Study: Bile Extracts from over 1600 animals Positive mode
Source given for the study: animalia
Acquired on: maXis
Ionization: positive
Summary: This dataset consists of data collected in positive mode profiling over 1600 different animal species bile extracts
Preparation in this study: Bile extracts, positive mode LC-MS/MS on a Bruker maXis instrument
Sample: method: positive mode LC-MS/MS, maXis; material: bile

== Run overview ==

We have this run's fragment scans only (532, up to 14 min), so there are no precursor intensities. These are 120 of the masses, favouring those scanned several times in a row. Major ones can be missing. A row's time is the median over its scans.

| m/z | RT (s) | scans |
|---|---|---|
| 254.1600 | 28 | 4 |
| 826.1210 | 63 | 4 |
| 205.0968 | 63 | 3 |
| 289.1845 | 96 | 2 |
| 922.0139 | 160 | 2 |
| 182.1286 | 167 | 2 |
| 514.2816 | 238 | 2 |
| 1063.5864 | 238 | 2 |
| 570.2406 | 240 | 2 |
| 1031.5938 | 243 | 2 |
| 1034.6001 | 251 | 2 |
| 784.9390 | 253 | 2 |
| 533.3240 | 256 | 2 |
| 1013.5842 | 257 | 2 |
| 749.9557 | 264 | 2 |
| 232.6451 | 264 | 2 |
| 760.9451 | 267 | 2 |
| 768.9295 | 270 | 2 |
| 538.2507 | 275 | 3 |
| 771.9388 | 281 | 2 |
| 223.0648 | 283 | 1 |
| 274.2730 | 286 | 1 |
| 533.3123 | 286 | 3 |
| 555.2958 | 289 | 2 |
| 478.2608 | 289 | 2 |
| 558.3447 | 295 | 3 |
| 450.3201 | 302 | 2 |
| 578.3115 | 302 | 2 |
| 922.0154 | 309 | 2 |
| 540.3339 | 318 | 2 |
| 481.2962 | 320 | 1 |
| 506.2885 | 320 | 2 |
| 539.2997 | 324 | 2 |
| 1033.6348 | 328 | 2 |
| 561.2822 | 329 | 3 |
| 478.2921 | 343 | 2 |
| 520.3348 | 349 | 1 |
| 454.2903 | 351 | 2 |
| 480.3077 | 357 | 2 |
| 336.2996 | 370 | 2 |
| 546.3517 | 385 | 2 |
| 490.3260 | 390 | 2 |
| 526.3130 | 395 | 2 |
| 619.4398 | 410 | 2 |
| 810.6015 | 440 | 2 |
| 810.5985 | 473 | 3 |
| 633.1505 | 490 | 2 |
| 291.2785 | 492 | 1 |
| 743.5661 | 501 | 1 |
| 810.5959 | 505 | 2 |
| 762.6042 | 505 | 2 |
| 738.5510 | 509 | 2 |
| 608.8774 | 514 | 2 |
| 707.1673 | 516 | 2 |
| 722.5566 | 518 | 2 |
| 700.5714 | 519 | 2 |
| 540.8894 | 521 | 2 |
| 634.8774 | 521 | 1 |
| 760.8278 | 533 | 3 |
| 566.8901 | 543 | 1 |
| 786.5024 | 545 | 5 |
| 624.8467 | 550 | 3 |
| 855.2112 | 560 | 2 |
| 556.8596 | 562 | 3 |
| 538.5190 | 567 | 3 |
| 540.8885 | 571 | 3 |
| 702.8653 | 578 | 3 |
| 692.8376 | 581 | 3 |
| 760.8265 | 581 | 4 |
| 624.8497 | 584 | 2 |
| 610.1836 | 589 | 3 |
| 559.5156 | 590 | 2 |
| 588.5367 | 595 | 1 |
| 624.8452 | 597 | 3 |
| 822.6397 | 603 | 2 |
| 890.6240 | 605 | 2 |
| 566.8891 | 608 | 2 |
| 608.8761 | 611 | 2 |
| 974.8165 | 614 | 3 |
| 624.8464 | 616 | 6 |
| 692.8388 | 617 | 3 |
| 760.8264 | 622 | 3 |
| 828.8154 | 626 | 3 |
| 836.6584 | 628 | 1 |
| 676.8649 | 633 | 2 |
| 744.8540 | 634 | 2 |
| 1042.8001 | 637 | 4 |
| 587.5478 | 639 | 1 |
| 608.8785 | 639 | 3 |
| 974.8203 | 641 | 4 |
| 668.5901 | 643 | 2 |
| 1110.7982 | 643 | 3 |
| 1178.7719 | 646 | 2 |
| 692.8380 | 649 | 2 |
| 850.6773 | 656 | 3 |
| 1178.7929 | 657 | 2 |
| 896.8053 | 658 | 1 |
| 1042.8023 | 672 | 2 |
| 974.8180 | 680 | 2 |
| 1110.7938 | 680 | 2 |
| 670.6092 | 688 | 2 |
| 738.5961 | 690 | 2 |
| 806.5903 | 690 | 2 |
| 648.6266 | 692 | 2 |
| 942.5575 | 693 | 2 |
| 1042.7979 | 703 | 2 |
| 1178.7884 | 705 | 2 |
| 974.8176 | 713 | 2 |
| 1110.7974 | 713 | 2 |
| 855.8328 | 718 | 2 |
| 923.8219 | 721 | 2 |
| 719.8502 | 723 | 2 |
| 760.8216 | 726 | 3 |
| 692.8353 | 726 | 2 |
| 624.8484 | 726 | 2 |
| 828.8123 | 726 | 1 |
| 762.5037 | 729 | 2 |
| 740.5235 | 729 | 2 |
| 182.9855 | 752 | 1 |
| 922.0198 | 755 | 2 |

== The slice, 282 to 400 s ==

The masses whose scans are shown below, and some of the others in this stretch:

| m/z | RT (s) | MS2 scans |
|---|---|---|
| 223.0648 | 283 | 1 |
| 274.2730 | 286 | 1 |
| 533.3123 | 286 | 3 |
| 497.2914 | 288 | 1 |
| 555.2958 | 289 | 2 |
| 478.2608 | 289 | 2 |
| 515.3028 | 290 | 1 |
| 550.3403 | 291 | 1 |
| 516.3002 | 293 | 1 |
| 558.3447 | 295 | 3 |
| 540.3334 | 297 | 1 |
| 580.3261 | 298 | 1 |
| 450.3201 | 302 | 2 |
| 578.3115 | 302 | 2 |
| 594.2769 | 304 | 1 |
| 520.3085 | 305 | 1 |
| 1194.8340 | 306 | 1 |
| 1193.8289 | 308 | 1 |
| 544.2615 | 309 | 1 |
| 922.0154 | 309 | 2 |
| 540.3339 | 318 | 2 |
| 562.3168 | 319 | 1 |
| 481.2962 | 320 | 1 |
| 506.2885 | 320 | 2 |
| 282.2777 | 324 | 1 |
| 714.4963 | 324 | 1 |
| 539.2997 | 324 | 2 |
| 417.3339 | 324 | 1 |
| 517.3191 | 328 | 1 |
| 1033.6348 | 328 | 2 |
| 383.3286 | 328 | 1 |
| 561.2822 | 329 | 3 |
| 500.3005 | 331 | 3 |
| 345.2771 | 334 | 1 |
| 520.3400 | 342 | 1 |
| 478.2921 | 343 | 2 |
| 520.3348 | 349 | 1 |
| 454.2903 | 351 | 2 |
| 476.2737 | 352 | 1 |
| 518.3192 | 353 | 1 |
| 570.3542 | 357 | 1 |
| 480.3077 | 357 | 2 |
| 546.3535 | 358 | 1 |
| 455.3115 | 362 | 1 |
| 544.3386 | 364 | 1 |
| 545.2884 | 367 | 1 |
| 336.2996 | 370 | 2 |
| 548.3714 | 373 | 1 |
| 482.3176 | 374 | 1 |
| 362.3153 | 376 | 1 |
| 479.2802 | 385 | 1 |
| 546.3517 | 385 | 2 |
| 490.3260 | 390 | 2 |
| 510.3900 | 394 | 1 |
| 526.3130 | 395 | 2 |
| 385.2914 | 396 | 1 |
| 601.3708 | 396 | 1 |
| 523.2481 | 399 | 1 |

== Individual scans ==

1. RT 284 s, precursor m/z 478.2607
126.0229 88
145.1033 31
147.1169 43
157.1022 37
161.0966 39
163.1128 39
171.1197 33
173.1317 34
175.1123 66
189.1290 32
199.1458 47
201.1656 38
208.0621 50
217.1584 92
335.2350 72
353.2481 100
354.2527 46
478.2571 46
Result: Likely formula C26H39NO5S ([M+H]+, ion C26H40NO5S+). Likely class: Steroids and steroid derivatives.
Annotated peaks:
478.2571 precursor
335.2350 C24H31O+
217.1584 C15H21O+
201.1656 C12H25S+
175.1123 C12H15O+
173.1317 C13H17+
171.1197 C10H19S+
161.0966 C11H13O+
147.1169 C11H15+
Possible structures (probability):
CC(CCC(=O)NCCS(=O)(=O)O)C1CCC2C3C=CC4=CC(=O)CCC4(C)C3CCC12C as [M+H]+ (in silico), p=0.17
CC(CCC(=O)NCCS(=O)(=O)O)C1CCC2C3C(O)CC4=CC(=O)CCC4(C)C3CCC12C as [M+H-H2O]+, p=0.06
none of these, p=0.77

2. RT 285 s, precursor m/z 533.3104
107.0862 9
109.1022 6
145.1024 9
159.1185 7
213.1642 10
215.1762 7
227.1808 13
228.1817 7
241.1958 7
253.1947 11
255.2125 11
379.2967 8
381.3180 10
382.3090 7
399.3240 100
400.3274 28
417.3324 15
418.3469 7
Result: Composition C27H49O8S+; not identified further. Much of the strong signal is not assigned to this ion.

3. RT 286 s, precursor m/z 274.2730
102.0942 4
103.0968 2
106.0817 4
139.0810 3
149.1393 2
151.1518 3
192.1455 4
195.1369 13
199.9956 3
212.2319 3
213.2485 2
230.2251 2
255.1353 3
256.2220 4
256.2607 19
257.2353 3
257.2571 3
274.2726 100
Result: Composition C16H36NO2+; not identified further.

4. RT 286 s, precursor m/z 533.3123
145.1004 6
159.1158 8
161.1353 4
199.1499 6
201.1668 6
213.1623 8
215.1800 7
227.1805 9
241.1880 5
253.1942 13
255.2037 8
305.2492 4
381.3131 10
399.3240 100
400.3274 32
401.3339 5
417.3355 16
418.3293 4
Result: Composition C27H49O8S+; not identified further. Much of the strong signal is not assigned to this ion.

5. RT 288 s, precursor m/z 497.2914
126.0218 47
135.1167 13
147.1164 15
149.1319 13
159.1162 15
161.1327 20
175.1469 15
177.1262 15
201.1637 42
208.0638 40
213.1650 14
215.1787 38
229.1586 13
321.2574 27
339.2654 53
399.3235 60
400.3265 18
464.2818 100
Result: Likely formula C27H48O8S ([M+H-2H2O]+, ion C27H45O6S+). Likely class: Steroids and steroid derivatives. This scan alone may not settle the call.
Annotated peaks:
399.3235 C27H43O2+ (H2O4S lost)
321.2574 C24H33+
229.1586 C16H21O+
215.1787 C16H23+
213.1650 C16H21+
201.1637 C15H21+
177.1262 C12H17O+
175.1469 C13H19+
161.1327 C12H17+
159.1162 C12H15+
149.1319 C11H17+
147.1164 C11H15+
135.1167 C10H15+
Possible structures for C27H48O8S [M+H-2H2O]+ (probability):
CC(COS(=O)(=O)O)C(O)CCC(C)C1CCC2C3C(O)CC4CC(O)CCC4(C)C3CC(O)C12C, p=0.04
CC(CO)C(CCC(C)C1CCC2C3C(O)CC4CC(O)CCC4(C)C3CC(O)C12C)OS(=O)(=O)O (in silico), p=0.04
5b-Cyprinol sulfate, CC(CCCC(CO)COS(=O)(=O)O)C1CCC2C3C(O)CC4CC(O)CCC4(C)C3CC(O)C12C, p=0.03
none of these, p=0.89

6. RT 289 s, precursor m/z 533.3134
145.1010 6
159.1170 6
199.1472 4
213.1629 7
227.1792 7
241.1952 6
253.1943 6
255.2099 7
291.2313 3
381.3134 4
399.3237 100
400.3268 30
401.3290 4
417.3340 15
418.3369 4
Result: Composition C27H49O8S+; not identified further. Much of the strong signal is not assigned to this ion.

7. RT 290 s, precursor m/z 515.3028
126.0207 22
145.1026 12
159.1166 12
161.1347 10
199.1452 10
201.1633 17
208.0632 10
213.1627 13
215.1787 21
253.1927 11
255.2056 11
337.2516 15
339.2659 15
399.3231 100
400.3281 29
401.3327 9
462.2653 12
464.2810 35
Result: Appears at about the same time as scan 5, and the two masses fit one molecule, C27H48O8S, as [M+H-2H2O]+ there and [M+H-H2O]+ here. That would make the ion C27H47O7S+.

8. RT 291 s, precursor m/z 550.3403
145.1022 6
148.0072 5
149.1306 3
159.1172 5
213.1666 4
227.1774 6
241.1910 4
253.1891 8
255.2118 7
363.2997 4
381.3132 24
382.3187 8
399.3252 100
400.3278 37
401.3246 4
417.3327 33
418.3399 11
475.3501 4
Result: Composition C27H52NO8S+; not identified further. This scan alone may not settle the call.

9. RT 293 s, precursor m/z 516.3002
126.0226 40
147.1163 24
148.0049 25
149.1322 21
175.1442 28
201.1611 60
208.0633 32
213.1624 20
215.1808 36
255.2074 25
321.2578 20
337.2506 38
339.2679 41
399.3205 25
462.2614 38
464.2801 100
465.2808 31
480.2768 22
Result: Likely Taurocholic acid, CC(CCC(=O)NCCS(=O)(=O)O)C1CCC2C3C(O)CC4CC(O)CCC4(C)C3CC(O)C12C or a close isomer (C26H45NO7S, [M+H]+). Likely class: Steroids and steroid derivatives.
Annotated peaks:
480.2768 C26H42NO5S+ (2 H2O lost)
339.2679 C24H35O+
337.2506 C24H33O+
321.2578 C24H33+
213.1624 C16H21+
208.0633 C7H14NO4S+
149.1322 C11H17+
147.1163 C11H15+
126.0226 C2H8NO3S+
Possible structures for C26H45NO7S [M+H]+ (probability):
Taurocholic acid, CC(CCC(=O)NCCS(=O)(=O)O)C1CCC2C3C(O)CC4CC(O)CCC4(C)C3CC(O)C12C, p=0.31
CC(CCC(=O)NCCS(=O)(=O)O)C1CCC2C3(O)CCC4CC(O)CCC4(C)C3CC(O)C12C, p=0.04
CC(CCC(=O)NCCS(=O)(=O)O)C1CCC2C3C(O)CC4CC(O)CCC4(C)C3C(O)CC12C, p=0.03
CC(CCC(=O)NCCS(=O)(=O)O)C1CCC2C3CC(O)C4CC(O)CCC4(C)C3CC(O)C12C, p=0.03
none of these, p=0.59

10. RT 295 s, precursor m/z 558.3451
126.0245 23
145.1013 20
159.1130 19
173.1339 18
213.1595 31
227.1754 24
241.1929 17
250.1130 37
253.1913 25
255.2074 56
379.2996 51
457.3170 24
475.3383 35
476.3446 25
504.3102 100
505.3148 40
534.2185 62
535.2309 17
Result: Composition C29H52NO7S+; not identified further. This scan alone may not settle the call.

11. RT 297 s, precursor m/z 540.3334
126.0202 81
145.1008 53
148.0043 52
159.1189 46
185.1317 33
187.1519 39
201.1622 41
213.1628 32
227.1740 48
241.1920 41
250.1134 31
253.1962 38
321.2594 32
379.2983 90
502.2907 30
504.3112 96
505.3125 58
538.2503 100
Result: Composition C29H50NO6S+; not identified further. Likely class: Steroids and steroid derivatives. This scan alone may not settle the call.
Annotated peaks:
504.3112 C29H46NO4S+ (2 H2O lost)
379.2983 C27H39O+
321.2594 C21H37S+
253.1962 C19H25+
213.1628 C16H21+
201.1622 C15H21+
187.1519 C11H23S+
185.1317 C14H17+
159.1189 C9H19S+
145.1008 C11H13+

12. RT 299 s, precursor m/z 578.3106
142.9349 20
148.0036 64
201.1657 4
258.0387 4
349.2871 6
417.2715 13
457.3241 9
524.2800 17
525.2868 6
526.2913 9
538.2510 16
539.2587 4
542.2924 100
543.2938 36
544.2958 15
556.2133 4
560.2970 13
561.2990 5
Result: Likely formula C29H49NO7S ([M+Na]+, ion C29H49NNaO7S+). Likely class: Steroids and steroid derivatives.

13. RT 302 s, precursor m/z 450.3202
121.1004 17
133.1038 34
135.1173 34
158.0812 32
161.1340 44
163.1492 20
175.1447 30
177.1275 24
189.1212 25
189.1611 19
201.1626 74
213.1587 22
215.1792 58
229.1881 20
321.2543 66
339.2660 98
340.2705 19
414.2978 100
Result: [M+H]+ of C26H43NO5, probably Glycoursodeoxycholic acid, CC(CCC(=O)NCC(=O)O)C1CCC2C3C(O)CC4CC(O)CCC4(C)C3CCC12C. Likely class: Steroids and steroid derivatives.
Annotated peaks:
414.2978 C26H40NO3+ (2 H2O lost)
339.2660 C24H35O+
215.1792 C16H23+
201.1626 C15H21+
177.1275 C12H17O+
158.0812 C7H12NO3+ (piece *C(C)CCC(=O)NCC(=O)O)
135.1173 C10H15+
121.1004 C9H13+
Possible structures for C26H43NO5 [M+H]+ (probability):
Glycoursodeoxycholic acid, CC(CCC(=O)NCC(=O)O)C1CCC2C3C(O)CC4CC(O)CCC4(C)C3CCC12C, p=0.81
glycodeoxycholic acid, CC(CCC(=O)NCC(=O)O)C1CCC2C3CCC4CC(O)CCC4(C)C3CC(O)C12C, p=0.03
none of these, p=0.16

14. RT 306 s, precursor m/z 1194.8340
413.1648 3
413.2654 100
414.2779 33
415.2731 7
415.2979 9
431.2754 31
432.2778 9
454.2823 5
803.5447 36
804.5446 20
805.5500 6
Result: Best ion formula, uncertain: C70H116NO14+. This ion alone may not settle the call.
Annotated peaks:
803.5447 C50H75O8+
454.2823 C24H40NO7+
431.2754 C33H35+
415.2979 C30H39O+
414.2779 C29H36NO+
413.2654 C26H37O4+

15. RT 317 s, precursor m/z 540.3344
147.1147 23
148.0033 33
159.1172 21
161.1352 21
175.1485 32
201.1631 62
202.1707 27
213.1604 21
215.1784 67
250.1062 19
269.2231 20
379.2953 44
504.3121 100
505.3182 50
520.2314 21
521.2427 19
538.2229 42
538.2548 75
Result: Best ion formula, uncertain: C29H50NO6S+. Likely class: Steroids and steroid derivatives. This scan alone may not settle the call.
Annotated peaks:
505.3182 C29H47NO4S+•
504.3121 C29H46NO4S+ (2 H2O lost)
250.1062 C13H16NO4+
215.1784 C16H23+
202.1707 C15H22+•
201.1631 C15H21+
175.1485 C13H19+
161.1352 C9H21S+
159.1172 C12H15+
Possible structures for C29H51NO7S [M+H-H2O]+ (probability):
CC(CCCC(C)C1CCC2C3C(O)CC4CC(O)CCC4(C)C3CC(O)C12C)C(=O)NCCS(=O)(=O)O, p=0.24
none of these, p=0.76

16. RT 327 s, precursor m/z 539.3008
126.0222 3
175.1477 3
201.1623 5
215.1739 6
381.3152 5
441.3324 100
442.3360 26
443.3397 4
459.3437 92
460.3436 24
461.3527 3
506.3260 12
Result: Likely formula C27H48O7S ([M+Na]+, ion C27H48NaO7S+). Likely class: Steroids and steroid derivatives.
Annotated peaks:
459.3437 C27H48NaO4+ (SO3 lost)
441.3324 C27H46NaO3+ (H2O4S lost)

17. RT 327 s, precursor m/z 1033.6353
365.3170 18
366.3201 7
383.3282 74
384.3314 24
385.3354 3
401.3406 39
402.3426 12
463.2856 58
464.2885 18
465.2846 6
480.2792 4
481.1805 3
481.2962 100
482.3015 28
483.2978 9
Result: Best ion formula, uncertain: C54H97O14S2+.
Annotated peaks:
401.3406 C27H45O2+
383.3282 C27H43O+

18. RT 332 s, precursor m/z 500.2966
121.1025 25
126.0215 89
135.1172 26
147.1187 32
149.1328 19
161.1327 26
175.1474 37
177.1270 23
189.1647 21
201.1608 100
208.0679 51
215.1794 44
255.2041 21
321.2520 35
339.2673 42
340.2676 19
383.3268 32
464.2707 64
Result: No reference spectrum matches. No confident formula. Fragments with one fitting formula: 161.1327 C12H17+, 149.1328 C11H17+, 135.1172 C10H15+.

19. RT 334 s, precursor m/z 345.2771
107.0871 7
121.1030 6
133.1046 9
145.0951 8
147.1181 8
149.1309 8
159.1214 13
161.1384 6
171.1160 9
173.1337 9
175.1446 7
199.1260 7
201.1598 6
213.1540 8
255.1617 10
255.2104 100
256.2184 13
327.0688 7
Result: Composition C23H37O2+; not identified further. Likely class: Steroids and steroid derivatives.
Annotated peaks:
256.2184 C19H28+•
255.2104 C19H27+ (C4H10O2 lost)
171.1160 C13H15+

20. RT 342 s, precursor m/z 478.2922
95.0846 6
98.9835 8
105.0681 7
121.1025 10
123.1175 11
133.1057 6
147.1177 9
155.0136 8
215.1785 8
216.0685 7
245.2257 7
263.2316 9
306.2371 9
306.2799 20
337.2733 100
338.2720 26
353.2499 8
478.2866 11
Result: Composition C23H45NO7P+; not identified further. Likely class: Glycerophospholipids.
Annotated peaks:
478.2866 precursor
337.2733 C21H37O3+
306.2799 C20H36NO+
245.2257 C18H29+
215.1785 C16H23+
147.1177 C11H15+
123.1175 C9H15+
98.9835 H4O4P+
95.0846 C7H11+

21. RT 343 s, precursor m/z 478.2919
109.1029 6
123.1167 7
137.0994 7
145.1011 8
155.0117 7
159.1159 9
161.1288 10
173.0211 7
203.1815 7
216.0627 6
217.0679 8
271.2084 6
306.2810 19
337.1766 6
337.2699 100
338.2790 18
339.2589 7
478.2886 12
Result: Composition C23H45NO7P+; not identified further. This scan alone may not settle the call.

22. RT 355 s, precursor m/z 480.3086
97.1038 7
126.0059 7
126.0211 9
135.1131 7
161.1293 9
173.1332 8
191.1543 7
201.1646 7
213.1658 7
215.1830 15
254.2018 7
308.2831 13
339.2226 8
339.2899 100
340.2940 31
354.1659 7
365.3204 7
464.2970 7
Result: Composition C23H47NO7P+; not identified further. Likely class: Glycerophospholipids. This scan alone may not settle the call.
Annotated peaks:
354.1659 C14H29NO7P+
339.2899 C21H39O3+
201.1646 C15H21+
173.1332 C13H17+

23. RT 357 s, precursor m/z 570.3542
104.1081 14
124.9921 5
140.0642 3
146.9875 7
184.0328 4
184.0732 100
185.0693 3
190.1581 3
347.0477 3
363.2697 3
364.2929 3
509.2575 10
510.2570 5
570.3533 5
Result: LPC 22:5, C30H52NO7P, [M+H]+; lysophosphatidylcholine by its class-specific fragments.
Annotated peaks:
570.3533 precursor
184.0732 C5H15NO4P+

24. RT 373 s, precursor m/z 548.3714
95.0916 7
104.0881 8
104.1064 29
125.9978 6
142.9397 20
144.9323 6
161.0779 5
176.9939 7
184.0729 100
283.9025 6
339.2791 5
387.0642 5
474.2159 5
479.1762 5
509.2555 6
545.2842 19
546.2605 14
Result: Fragments are those of a lysophosphatidylcholine. Mass fits LPC 20:2, C28H54NO7P, as [M+H]+.
Annotated peaks:
184.0729 C5H15NO4P+
176.9939 C5H6O5P+
104.1064 C5H14NO+

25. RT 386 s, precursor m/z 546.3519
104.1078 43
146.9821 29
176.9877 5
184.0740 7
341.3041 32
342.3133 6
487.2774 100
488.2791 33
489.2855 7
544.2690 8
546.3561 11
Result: Tentatively the lipid LPC 18:0 (C26H54NO7P, [M+Na]+).
Annotated peaks:
546.3561 precursor
487.2774 C23H45NaO7P+ (C3H9N lost)
341.3041 C21H41O3+
146.9821 C2H5NaO4P+
104.1078 C5H14NO+

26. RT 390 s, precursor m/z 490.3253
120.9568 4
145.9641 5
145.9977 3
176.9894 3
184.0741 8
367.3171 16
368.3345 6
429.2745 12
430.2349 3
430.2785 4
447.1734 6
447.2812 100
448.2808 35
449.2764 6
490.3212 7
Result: Likely the lipid LPE O-18:0 (C23H50NO6P, [M+Na]+).
Annotated peaks:
490.3212 precursor
448.2808 C20H44NNaO6P+ (C3H6 lost)
447.2812 C21H45NaO6P+ (C2H5N lost)
429.2745 C21H43NaO5P+ (C2H7NO lost)
367.3171 C21H44NaO3+

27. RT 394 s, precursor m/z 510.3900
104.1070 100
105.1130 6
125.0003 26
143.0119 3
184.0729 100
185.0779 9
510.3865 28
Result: C26H56NO6P, seen as [M+H]+: LPC O-18:0. Class: ether lysophosphatidylcholine.
Annotated peaks:
510.3865 precursor
184.0729 C5H15NO4P+
125.0003 C2H6O4P+
104.1070 C5H14NO+

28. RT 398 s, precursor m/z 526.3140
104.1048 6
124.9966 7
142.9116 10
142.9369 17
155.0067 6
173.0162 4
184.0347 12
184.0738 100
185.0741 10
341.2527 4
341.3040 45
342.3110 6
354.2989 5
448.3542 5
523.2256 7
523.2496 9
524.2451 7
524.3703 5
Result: Tentatively the lipid LPS 18:0 (C24H48NO9P, [M+H]+). This scan alone may not settle the call.
Annotated peaks:
354.2989 C21H40NO3+
341.3040 C21H41O3+
184.0738 C5H15NO4P+

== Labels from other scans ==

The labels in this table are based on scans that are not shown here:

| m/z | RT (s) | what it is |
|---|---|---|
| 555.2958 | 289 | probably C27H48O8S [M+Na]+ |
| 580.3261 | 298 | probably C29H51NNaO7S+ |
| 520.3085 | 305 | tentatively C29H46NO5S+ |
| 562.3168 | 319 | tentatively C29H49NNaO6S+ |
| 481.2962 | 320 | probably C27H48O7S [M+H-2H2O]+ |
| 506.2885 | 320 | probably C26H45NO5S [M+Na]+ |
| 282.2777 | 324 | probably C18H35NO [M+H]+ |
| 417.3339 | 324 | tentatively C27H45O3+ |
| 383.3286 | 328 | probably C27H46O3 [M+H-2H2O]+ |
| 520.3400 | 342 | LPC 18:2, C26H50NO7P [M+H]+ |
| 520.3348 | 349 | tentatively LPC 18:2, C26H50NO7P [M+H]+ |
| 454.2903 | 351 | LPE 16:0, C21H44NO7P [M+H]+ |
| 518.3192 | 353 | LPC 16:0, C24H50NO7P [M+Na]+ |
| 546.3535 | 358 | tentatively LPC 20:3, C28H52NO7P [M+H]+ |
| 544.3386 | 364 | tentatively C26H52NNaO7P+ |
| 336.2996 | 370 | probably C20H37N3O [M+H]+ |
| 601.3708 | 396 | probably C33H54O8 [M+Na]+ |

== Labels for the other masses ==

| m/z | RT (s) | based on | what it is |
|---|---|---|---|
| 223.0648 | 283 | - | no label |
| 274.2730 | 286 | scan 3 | probably C16H36NO2+ |
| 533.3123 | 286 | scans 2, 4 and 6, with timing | probably [M+H]+ of the molecule that gives 555.2958 (C27H48O8S) |
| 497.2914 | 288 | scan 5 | probably C27H48O8S [M+H-2H2O]+ |
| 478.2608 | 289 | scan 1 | probably C26H39NO5S [M+H]+ |
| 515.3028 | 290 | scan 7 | probably C27H47O7S+ |
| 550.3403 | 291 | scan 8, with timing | probably [M+NH4]+ of the molecule that gives 555.2958 (C27H48O8S) |
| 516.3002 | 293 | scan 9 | likely Taurocholic acid or an isomer, C26H45NO7S [M+H]+ |
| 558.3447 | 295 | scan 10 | probably C29H52NO7S+ |
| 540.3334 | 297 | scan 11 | probably C29H50NO6S+ |
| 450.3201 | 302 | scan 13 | likely Glycoursodeoxycholic acid, C26H43NO5 [M+H]+ |
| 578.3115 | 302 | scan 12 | probably C29H49NO7S [M+Na]+ |
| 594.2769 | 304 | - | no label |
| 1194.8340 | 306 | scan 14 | tentatively C70H116NO14+ |
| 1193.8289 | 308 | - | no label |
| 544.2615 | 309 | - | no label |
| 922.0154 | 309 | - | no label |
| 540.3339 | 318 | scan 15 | tentatively C29H50NO6S+ |
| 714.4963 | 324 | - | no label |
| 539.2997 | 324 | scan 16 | probably C27H48O7S [M+Na]+ |
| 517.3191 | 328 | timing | probably [M+H]+ of the molecule that gives 539.2997 (C27H48O7S) |
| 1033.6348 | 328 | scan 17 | tentatively C54H97O14S2+ |
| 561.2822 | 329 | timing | probably [M+2Na-H]+ of the molecule that gives 539.2997 (C27H48O7S) |
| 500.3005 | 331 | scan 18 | no label |
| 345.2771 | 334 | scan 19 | C23H37O2+ |
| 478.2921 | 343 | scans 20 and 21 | C23H45NO7P+ |
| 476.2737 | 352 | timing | probably [M+Na]+ of the molecule that gives 454.2903 (LPE 16:0) |
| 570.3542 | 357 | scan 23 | LPC 22:5, C30H52NO7P [M+H]+ |
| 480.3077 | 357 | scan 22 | probably C23H47NO7P+ |
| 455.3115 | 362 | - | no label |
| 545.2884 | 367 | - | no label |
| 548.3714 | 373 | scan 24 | LPC 20:2, C28H54NO7P [M+H]+ |
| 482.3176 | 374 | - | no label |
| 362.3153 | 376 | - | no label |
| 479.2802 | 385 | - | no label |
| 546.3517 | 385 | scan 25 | tentatively LPC 18:0, C26H54NO7P [M+Na]+ |
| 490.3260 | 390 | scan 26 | likely LPE O-18:0, C23H50NO6P [M+Na]+ |
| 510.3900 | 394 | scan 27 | putatively LPC O-18:0, C26H56NO6P [M+H]+ |
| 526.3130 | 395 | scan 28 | tentatively LPS 18:0, C24H48NO9P [M+H]+ |
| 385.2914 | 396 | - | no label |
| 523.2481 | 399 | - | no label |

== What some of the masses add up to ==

- At 289 s, 3 masses probably come from one molecule, C27H48O8S: 555.2958 [M+Na]+, 533.3123 [M+H]+ and 550.3403 [M+NH4]+.
- At 324 s, 3 masses probably come from one molecule, C27H48O7S: 539.2997 [M+Na]+, 517.3191 [M+H]+ and 561.2822 [M+2Na-H]+.
- At 351 s, 2 masses probably come from one molecule, LPE 16:0 (C21H44NO7P): 454.2903 [M+H]+ and 476.2737 [M+Na]+.